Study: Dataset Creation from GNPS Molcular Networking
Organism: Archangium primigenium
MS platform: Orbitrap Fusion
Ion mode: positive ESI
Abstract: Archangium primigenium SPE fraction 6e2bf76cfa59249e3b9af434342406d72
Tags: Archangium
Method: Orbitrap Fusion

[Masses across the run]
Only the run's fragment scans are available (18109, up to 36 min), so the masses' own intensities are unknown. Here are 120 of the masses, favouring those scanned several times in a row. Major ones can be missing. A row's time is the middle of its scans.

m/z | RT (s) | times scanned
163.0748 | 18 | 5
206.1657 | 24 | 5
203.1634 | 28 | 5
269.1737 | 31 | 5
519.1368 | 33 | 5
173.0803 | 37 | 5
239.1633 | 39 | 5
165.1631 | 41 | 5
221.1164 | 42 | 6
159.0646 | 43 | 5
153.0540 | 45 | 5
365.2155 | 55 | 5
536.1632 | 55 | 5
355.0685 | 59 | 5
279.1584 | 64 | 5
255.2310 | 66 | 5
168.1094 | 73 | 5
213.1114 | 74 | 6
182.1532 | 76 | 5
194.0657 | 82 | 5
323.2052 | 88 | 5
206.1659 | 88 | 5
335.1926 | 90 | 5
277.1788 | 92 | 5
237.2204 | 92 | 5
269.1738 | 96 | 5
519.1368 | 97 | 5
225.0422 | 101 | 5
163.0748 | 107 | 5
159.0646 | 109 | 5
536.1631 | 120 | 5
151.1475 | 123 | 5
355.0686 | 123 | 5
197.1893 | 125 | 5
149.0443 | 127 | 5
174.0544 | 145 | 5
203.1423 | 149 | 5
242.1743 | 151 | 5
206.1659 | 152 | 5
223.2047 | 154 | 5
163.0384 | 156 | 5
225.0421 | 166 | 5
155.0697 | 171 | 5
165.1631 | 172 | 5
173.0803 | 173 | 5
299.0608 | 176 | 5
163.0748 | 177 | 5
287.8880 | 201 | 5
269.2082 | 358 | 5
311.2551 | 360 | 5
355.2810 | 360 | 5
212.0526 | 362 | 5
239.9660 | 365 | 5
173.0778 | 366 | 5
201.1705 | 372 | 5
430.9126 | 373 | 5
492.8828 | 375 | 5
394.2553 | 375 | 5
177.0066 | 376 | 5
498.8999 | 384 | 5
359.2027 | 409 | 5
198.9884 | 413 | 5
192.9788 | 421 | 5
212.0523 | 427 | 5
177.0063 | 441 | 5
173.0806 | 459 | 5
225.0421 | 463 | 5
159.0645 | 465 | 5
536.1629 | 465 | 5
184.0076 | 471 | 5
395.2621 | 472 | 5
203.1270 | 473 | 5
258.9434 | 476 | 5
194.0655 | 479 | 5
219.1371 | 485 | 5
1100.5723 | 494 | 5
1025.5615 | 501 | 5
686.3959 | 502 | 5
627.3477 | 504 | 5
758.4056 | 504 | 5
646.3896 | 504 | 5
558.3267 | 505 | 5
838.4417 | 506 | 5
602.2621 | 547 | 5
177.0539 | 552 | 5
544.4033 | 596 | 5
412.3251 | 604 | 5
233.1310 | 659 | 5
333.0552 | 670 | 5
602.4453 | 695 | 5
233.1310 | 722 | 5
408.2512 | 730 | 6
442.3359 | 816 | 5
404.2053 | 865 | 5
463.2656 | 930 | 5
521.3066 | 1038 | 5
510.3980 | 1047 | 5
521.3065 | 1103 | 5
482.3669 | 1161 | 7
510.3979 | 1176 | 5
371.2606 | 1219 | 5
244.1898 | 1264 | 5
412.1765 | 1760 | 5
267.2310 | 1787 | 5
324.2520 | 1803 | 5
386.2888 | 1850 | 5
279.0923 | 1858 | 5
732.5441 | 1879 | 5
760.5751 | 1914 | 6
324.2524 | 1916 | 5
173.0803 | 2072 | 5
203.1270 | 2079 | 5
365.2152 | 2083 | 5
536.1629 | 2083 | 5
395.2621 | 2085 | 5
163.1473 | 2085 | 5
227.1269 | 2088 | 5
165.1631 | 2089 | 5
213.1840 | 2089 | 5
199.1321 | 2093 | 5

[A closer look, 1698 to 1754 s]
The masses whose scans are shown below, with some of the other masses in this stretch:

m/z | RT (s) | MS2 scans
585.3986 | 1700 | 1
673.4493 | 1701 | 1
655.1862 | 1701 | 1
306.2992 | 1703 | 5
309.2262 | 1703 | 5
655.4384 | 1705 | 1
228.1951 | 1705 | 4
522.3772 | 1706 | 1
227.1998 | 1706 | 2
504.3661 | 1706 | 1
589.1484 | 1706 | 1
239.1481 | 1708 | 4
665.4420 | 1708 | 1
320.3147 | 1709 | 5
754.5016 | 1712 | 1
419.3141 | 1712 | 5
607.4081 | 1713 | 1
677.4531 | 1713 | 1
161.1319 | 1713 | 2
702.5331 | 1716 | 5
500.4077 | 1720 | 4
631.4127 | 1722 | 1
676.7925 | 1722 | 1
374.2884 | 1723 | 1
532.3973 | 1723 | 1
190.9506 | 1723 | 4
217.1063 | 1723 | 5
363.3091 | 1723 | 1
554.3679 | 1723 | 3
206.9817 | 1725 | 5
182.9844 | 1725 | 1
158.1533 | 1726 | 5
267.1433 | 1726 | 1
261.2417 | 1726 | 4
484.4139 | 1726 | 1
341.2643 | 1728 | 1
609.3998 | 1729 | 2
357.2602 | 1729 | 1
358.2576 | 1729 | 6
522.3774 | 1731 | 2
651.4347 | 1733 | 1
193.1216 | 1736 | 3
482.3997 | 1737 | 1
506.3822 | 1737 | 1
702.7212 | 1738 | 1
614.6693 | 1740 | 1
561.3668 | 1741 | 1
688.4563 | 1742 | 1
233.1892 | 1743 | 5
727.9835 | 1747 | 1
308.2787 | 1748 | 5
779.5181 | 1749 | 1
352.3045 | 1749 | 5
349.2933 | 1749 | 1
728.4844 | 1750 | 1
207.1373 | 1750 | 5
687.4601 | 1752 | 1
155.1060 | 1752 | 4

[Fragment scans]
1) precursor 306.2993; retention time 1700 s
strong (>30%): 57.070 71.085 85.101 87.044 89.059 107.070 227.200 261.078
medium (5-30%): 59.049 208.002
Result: Likely formula C17H36O3 ([M+NH4]+, ion C17H40NO3+).
Peak assignments:
- 57.070: C4H9+
- 59.049: C3H7O+
- 71.085: C5H11+
- 85.101: C6H13+
- 87.044: C4H7O2+
- 107.070: C4H11O3+

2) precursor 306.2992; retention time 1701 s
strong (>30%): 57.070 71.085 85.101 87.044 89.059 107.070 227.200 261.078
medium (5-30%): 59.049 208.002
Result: Likely formula C17H36O3 ([M+NH4]+, ion C17H40NO3+).
Peak assignments:
- 57.070: C4H9+
- 59.049: C3H7O+
- 71.085: C5H11+
- 85.101: C6H13+
- 87.044: C4H7O2+
- 107.070: C4H11O3+

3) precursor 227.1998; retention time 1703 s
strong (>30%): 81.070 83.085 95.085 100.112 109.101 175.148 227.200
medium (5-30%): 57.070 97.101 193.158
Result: Likely formula C14H26O2 ([M+H]+, ion C14H27O2+).
Peak assignments:
- 57.070: C4H9+
- 81.070: C6H9+
- 83.085: C6H11+
- 95.085: C7H11+
- 97.101: C7H13+
- 109.101: C8H13+
- 175.148: C13H19+
- 193.158: C13H21O+
- 227.200: C14H27O2+ (precursor)

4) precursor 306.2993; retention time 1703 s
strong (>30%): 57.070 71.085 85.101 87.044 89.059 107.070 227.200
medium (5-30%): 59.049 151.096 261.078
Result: Likely formula C17H36O3 ([M+NH4]+, ion C17H40NO3+).
Peak assignments:
- 57.070: C4H9+
- 59.049: C3H7O+
- 71.085: C5H11+
- 85.101: C6H13+
- 87.044: C4H7O2+
- 107.070: C4H11O3+

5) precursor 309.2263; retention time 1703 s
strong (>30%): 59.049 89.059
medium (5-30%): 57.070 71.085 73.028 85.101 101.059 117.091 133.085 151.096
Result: Likely formula C15H32O6 ([M+H]+, ion C15H33O6+). Class: Organooxygen compounds.
Peak assignments:
- 57.070: C4H9+
- 59.049: C3H7O+
- 71.085: C5H11+
- 73.028: C3H5O2+
- 85.101: C6H13+
- 89.059: C4H9O2+
- 101.059: C5H9O2+
- 117.091: C6H13O2+
- 151.096: C6H15O4+

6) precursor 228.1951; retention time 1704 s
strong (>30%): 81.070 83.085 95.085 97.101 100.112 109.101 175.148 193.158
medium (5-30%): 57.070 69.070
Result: The ion is C13H26NO2+. Class: Fatty Acyls.
Peak assignments:
- 57.070: C4H9+
- 69.070: C5H9+
- 81.070: C6H9+
- 83.085: C6H11+
- 95.085: C7H11+
- 97.101: C7H13+
- 100.112: C6H14N+
- 109.101: C8H13+
- 175.148: C13H19+
- 193.158: C13H21O+

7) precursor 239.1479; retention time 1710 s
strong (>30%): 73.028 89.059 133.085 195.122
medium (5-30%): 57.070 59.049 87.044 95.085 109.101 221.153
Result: Tentatively pentaethylene glycol, OCCOCCOCCOCCOCCO or a related isomer (C10H22O6, [M+H]+).
Chance of each structure for C10H22O6 [M+H]+:
- pentaethylene glycol, OCCOCCOCCOCCOCCO 0.42
- none of these 0.58
Peak assignments:
- 57.070: C4H9+
- 59.049: C3H7O+
- 73.028: C3H5O2+
- 87.044: C4H7O2+
- 89.059: C4H9O2+
- 95.085: C7H11+
- 109.101: C8H13+
- 195.122: C8H19O5+

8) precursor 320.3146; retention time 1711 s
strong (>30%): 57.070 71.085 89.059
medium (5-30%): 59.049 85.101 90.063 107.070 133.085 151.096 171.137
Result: Tentative composition C18H42NO3+.
Chance of each structure for C18H38O3 [M+NH4]+:
- 2-(2-tetradecoxyethoxy)ethanol, CCCCCCCCCCCCCCOCCOCCO 0.23
- none of these 0.77
Peak assignments:
- 57.070: C4H9+
- 59.049: C3H7O+
- 71.085: C5H11+
- 85.101: C6H13+
- 107.070: C4H11O3+
- 171.137: C10H19O2+

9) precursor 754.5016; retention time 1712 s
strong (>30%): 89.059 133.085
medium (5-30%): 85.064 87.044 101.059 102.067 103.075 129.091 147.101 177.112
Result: Fragments with one fitting formula: 147.101 C7H15O3+, 129.091 C7H13O2+, 103.075 C5H11O2+, 101.059 C5H9O2+, 89.059 C4H9O2+, 87.044 C4H7O2+, 85.064 C5H9O+. Possible markers: 89.059 (polyethylene glycol unit).

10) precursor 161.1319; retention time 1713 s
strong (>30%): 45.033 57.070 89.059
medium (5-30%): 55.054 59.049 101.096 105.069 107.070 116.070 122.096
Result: The ion is C12H17+. Another ion of the same compound would help confirm this. Some main peaks are unassigned, so the spectrum may be mixed.

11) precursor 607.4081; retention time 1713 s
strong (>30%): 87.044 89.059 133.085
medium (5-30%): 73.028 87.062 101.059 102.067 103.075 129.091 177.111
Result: Fragments with one fitting formula: 129.091 C7H13O2+, 103.075 C5H11O2+, 101.059 C5H9O2+, 89.059 C4H9O2+, 87.044 C4H7O2+, 73.028 C3H5O2+. Possible markers: 89.059 (polyethylene glycol unit).

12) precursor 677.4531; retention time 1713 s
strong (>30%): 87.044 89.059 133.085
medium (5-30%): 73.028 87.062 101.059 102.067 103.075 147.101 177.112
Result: Fragments with one fitting formula: 147.101 C7H15O3+, 103.075 C5H11O2+, 101.059 C5H9O2+, 89.059 C4H9O2+, 87.044 C4H7O2+, 73.028 C3H5O2+. Possible markers: 89.059 (polyethylene glycol unit).

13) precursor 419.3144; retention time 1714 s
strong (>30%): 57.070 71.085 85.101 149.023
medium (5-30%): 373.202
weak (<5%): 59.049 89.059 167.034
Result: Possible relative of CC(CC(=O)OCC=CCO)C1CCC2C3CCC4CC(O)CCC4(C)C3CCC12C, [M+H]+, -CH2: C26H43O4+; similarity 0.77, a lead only. Tentative formulas, best first: C26H43O4+ 0.65. If C26H43O4+: fragments: 167.034 C8H7O4+, 149.023 C8H5O3+, 85.101 C6H13+, 71.085 C5H11+, 59.049 C3H7O+, 57.070 C4H9+.

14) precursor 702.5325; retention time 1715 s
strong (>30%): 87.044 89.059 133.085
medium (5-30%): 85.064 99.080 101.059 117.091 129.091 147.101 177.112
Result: Likely formula C35H72O12 ([M+NH4]+, ion C35H76NO12+).
Peak assignments:
- 85.064: C5H9O+
- 87.044: C4H7O2+
- 89.059: C4H9O2+
- 99.080: C6H11O+
- 101.059: C5H9O2+
- 117.091: C6H13O2+
- 129.091: C7H13O2+
- 147.101: C7H15O3+
- 177.112: C8H17O4+

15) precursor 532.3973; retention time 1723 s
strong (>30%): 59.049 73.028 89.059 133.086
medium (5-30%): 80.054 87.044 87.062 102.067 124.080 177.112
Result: Fragments with one fitting formula: 89.059 C4H9O2+, 87.044 C4H7O2+, 73.028 C3H5O2+, 59.049 C3H7O+. Possible markers: 89.059 (polyethylene glycol unit).

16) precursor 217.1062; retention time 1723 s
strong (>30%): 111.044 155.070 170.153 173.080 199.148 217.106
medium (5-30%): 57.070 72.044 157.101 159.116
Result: Tentative composition C10H17O5+.
Chance of each structure for C10H16O5 [M+H]+:
- Lactone G (AA-DEG), O=C1CCCCC(=O)OCCOCCO1 0.13
- none of these 0.87
Peak assignments:
- 57.070: C4H9+
- 111.044: C6H7O2+
- 155.070: C8H11O3+
- 173.080: C8H13O4+
- 217.106: C10H17O5+ (precursor)

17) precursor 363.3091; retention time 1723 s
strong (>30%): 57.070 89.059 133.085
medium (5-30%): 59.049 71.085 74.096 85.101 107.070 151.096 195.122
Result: Tentatively 2-[2-[2-[2-(5-methylundecoxy)ethoxy]ethoxy]ethoxy]ethanol, CCCCCCC(C)CCCCOCCOCCOCCOCCO or a related isomer (C20H42O5, [M+H]+).
Peak assignments:
- 57.070: C4H9+
- 59.049: C3H7O+
- 71.085: C5H11+
- 85.101: C6H13+
- 107.070: C4H11O3+
- 151.096: C6H15O4+
- 195.122: C8H19O5+

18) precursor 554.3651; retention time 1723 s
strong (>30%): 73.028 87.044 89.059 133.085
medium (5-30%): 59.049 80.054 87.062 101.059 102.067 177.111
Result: Tentative composition C30H52NO8+.
Peak assignments:
- 59.049: C3H7O+
- 73.028: C3H5O2+
- 87.044: C4H7O2+
- 101.059: C5H9O2+

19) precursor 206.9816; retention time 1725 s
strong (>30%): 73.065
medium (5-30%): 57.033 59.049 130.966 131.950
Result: Unknown.

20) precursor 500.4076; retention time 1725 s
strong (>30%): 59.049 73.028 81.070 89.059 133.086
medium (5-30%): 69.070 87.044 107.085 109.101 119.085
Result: Likely formula C32H50O3 ([M+NH4]+, ion C32H54NO3+).
Peak assignments:
- 59.049: C3H7O+
- 69.070: C5H9+
- 73.028: C3H5O2+
- 81.070: C6H9+
- 87.044: C4H7O2+
- 107.085: C8H11+
- 109.101: C8H13+
- 119.085: C9H11+

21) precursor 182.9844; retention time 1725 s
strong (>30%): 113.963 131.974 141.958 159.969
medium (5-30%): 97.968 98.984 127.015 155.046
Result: Reads as iron adduct ion (FeC5H7N2O2+).

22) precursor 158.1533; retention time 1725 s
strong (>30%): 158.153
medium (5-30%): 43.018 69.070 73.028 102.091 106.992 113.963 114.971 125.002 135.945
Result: Likely formula C9H19NO ([M+H]+, ion C9H20NO+).

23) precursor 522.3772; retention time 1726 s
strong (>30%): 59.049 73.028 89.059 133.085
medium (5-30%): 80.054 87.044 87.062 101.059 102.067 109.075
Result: Tentative formulas, best first: C30H52NO6+ 0.60. If C30H52NO6+: peaks explained: 101.059 C5H9O2+, 87.044 C4H7O2+, 73.028 C3H5O2+, 59.049 C3H7O+.

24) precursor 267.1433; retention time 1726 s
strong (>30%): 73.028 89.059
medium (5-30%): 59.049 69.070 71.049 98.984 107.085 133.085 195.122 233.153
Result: Likely formula C11H22O7 ([M+H]+, ion C11H23O7+).
Peak assignments:
- 59.049: C3H7O+
- 69.070: C5H9+
- 71.049: C4H7O+
- 73.028: C3H5O2+
- 89.059: C4H9O2+
- 107.085: C8H11+
- 195.122: C8H19O5+

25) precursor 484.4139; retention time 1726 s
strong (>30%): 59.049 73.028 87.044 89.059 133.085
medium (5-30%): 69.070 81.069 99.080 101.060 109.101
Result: Tentative composition C32H54NO2+. Another ion of the same compound would help confirm this.
Peak assignments:
- 59.049: C3H7O+
- 69.070: C5H9+
- 73.028: C3H5O2+
- 81.069: C6H9+
- 87.044: C4H7O2+
- 99.080: C6H11O+
- 101.060: C5H9O2+
- 109.101: C8H13+

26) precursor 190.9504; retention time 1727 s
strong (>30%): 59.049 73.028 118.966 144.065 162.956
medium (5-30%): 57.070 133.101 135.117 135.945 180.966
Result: Mass differences fit CO to 162.956.

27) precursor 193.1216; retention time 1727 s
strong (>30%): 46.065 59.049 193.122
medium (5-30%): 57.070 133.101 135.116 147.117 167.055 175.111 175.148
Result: Likely formula C12H16O2 ([M+H]+, ion C12H17O2+).
Peak assignments:
- 57.070: C4H9+
- 59.049: C3H7O+
- 135.116: C10H15+
- 147.117: C11H15+
- 175.111: C12H15O+
- 193.122: C12H17O2+ (precursor)

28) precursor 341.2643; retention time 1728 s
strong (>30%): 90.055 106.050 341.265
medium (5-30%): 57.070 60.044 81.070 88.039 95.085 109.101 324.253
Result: The ion is C18H38NaO4+. Another ion of the same compound would help confirm this. Some main peaks are unassigned, so the spectrum may be mixed.

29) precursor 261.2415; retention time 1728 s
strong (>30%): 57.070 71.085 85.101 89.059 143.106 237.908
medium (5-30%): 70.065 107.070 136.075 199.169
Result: Fragments with one fitting formula: 107.070 C4H11O3+, 89.059 C4H9O2+, 85.101 C6H13+, 71.085 C5H11+, 57.070 C4H9+. Possible markers: 89.059 (polyethylene glycol unit).

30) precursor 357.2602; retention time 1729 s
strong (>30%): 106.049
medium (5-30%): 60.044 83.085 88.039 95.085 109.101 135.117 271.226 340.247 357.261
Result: The ion is C18H38NaO5+. Another ion of the same compound would help confirm this. Some main peaks are unassigned, so the spectrum may be mixed.

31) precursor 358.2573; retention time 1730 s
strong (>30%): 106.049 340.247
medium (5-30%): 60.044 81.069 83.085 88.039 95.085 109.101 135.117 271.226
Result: Level 3: related to the [M+H-H2O]+ ion of 3-hydroxyhexadecanoyl serine, CCCCCCCCCCCCCC(O)CC(=O)NC(CO)C(=O)O, with +O (+15.9949 Da). That gives C19H36NO5+. Suggests an extra oxygen (hydroxylated or oxidized form). The link is tentative.
Peak assignments:
- 60.044: C2H6NO+
- 81.069: C6H9+
- 83.085: C6H11+
- 88.039: C3H6NO2+
- 95.085: C7H11+
- 106.049: C3H8NO3+
- 109.101: C8H13+
- 135.117: C10H15+
- 340.247: C19H34NO4+

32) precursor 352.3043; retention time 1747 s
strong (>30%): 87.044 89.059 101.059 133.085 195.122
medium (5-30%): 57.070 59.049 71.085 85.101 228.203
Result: Tentatively 2-[2-[2-(2-decoxyethoxy)ethoxy]ethoxy]ethanol, CCCCCCCCCCOCCOCCOCCOCCO or a related isomer (C18H38O5, [M+NH4]+). Class: Organooxygen compounds.
Peak assignments:
- 57.070: C4H9+
- 59.049: C3H7O+
- 71.085: C5H11+
- 85.101: C6H13+
- 87.044: C4H7O2+
- 101.059: C5H9O2+
- 195.122: C8H19O5+

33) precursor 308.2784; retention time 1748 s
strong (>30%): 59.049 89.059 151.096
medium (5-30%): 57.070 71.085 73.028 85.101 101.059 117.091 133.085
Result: Tentatively 2-[2-(2-decoxyethoxy)ethoxy]ethanol, CCCCCCCCCCOCCOCCOCCO or a related isomer (C16H34O4, [M+NH4]+). Class: Organooxygen compounds.
Chance of each structure for C16H34O4 [M+NH4]+:
- 2-[2-(2-decoxyethoxy)ethoxy]ethanol, CCCCCCCCCCOCCOCCOCCO 0.14
- none of these 0.86
Peak assignments:
- 57.070: C4H9+
- 59.049: C3H7O+
- 71.085: C5H11+
- 73.028: C3H5O2+
- 85.101: C6H13+
- 101.059: C5H9O2+
- 117.091: C6H13O2+
- 151.096: C6H15O4+

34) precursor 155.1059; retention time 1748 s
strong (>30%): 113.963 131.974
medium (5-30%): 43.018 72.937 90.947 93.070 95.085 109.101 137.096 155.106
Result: Likely formula C9H14O2 ([M+H]+, ion C9H15O2+). Some main peaks are unassigned, so the spectrum may be mixed.

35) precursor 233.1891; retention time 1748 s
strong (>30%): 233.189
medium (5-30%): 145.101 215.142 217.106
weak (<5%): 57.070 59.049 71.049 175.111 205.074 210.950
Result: Tentative composition C16H25O+. This scan alone may not settle the call.
Peak assignments:
- 57.070: C4H9+
- 59.049: C3H7O+
- 71.049: C4H7O+
- 145.101: C11H13+
- 175.111: C12H15O+
- 233.189: C16H25O+ (precursor)

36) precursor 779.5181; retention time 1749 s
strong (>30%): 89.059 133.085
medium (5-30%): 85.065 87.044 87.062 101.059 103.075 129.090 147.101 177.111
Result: Fragments with one fitting formula: 147.101 C7H15O3+, 129.090 C7H13O2+, 103.075 C5H11O2+, 101.059 C5H9O2+, 89.059 C4H9O2+, 87.044 C4H7O2+, 85.065 C5H9O+. Possible markers: 89.059 (polyethylene glycol unit).

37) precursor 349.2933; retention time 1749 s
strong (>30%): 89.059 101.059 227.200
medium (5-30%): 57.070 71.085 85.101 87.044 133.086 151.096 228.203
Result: Tentative composition C19H41O5+. Class: Organooxygen compounds.
Peak assignments:
- 57.070: C4H9+
- 71.085: C5H11+
- 85.101: C6H13+
- 87.044: C4H7O2+
- 101.059: C5H9O2+
- 151.096: C6H15O4+

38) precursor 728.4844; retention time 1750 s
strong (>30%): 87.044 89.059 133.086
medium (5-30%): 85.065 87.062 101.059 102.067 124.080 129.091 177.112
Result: Tentative formulas, best first: C39H71NO9P+ 0.31. Fragments with one fitting formula: 129.091 C7H13O2+, 101.059 C5H9O2+, 89.059 C4H9O2+, 87.044 C4H7O2+, 85.065 C5H9O+. Possible markers: 89.059 (polyethylene glycol unit).

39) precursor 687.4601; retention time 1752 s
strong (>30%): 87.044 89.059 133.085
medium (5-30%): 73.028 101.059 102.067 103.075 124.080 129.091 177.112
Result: Fragments with one fitting formula: 129.091 C7H13O2+, 103.075 C5H11O2+, 101.059 C5H9O2+, 89.059 C4H9O2+, 87.044 C4H7O2+, 73.028 C3H5O2+. Possible markers: 89.059 (polyethylene glycol unit).

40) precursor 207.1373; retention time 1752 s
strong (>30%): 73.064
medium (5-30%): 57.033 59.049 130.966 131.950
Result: Tentative composition C13H19O2+.
Peak assignments:
- 57.033: C3H5O+
- 59.049: C3H7O+
- 73.064: C4H9O+

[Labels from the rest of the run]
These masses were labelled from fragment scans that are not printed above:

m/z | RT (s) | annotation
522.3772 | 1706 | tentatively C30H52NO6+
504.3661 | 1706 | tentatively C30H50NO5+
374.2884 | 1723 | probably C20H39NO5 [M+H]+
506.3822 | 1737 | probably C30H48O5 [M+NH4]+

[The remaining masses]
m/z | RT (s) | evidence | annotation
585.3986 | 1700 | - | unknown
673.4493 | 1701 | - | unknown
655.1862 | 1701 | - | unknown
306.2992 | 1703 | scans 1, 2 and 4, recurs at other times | probably C17H36O3 [M+NH4]+ (perhaps background, or a peak's tail)
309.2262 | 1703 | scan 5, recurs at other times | probably C15H32O6 [M+H]+ (perhaps background, or a peak's tail)
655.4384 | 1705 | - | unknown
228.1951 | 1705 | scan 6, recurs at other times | C13H26NO2+ (perhaps background, or a peak's tail)
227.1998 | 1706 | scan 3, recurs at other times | probably C14H26O2 [M+H]+ (perhaps background, or a peak's tail)
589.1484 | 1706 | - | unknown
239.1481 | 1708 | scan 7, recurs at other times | tentatively pentaethylene glycol or an isomer, C10H22O6 [M+H]+, usually a lab contaminant (perhaps background, or a peak's tail)
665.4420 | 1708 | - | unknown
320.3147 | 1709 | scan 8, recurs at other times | tentatively C18H42NO3+ (perhaps background, or a peak's tail)
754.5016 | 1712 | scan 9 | unknown
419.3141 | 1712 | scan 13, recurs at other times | unknown (perhaps background, or a peak's tail)
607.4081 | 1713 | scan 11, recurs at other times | unknown (perhaps background, or a peak's tail)
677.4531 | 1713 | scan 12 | unknown
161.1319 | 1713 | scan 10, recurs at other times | probably C12H17+ (the spectrum may be mixed) (perhaps background, or a peak's tail)
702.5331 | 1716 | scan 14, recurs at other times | probably C35H72O12 [M+NH4]+ (perhaps background, or a peak's tail)
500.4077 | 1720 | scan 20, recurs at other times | probably C32H50O3 [M+NH4]+ (perhaps background, or a peak's tail)
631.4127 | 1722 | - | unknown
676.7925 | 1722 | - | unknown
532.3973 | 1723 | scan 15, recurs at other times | unknown (perhaps background, or a peak's tail)
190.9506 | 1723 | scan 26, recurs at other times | unknown (perhaps background, or a peak's tail)
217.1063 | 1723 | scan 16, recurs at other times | tentatively C10H17O5+ (perhaps background, or a peak's tail)
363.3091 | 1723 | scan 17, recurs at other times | tentatively 2-[2-[2-[2-(5-methylundecoxy)ethoxy]ethoxy]ethoxy]ethanol or an isomer, C20H42O5 [M+H]+, usually a lab contaminant (perhaps background, or a peak's tail)
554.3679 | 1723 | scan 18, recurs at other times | tentatively C30H52NO8+ (perhaps background, or a peak's tail)
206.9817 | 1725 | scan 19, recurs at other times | unknown (perhaps background, or a peak's tail)
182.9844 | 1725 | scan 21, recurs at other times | probably an iron adduct ion (perhaps background, or a peak's tail)
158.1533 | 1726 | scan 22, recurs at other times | probably C9H19NO [M+H]+ (perhaps background, or a peak's tail)
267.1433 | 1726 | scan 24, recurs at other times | probably C11H22O7 [M+H]+ (perhaps background, or a peak's tail)
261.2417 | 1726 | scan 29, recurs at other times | unknown (perhaps background, or a peak's tail)
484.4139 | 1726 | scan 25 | tentatively C32H54NO2+
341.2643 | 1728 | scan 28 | probably C18H38NaO4+ (the spectrum may be mixed)
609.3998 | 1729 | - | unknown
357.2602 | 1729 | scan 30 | probably C18H38NaO5+ (the spectrum may be mixed)
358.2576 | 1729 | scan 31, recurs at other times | C19H36NO5+ (perhaps background, or a peak's tail)
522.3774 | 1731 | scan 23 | unknown
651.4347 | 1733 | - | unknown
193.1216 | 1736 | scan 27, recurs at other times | probably C12H16O2 [M+H]+ (perhaps background, or a peak's tail)
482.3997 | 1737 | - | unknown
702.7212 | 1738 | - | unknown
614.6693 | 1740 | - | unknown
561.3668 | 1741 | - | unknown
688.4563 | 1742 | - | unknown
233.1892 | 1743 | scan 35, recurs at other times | tentatively C16H25O+ (perhaps background, or a peak's tail)
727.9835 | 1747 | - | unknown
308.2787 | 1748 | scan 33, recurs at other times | tentatively 2-[2-(2-decoxyethoxy)ethoxy]ethanol or an isomer, C16H34O4 [M+NH4]+, usually a lab contaminant (perhaps background, or a peak's tail)
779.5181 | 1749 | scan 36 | unknown
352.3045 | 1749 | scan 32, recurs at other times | tentatively 2-[2-[2-(2-decoxyethoxy)ethoxy]ethoxy]ethanol or an isomer, C18H38O5 [M+NH4]+, usually a lab contaminant (perhaps background, or a peak's tail)
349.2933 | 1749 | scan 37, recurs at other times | tentatively C19H41O5+ (perhaps background, or a peak's tail)
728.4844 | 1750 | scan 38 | unknown
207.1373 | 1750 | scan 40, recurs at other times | tentatively C13H19O2+ (perhaps background, or a peak's tail)
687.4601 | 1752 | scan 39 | unknown
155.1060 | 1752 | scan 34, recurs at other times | probably C9H14O2 [M+H]+ (the spectrum may be mixed) (perhaps background, or a peak's tail)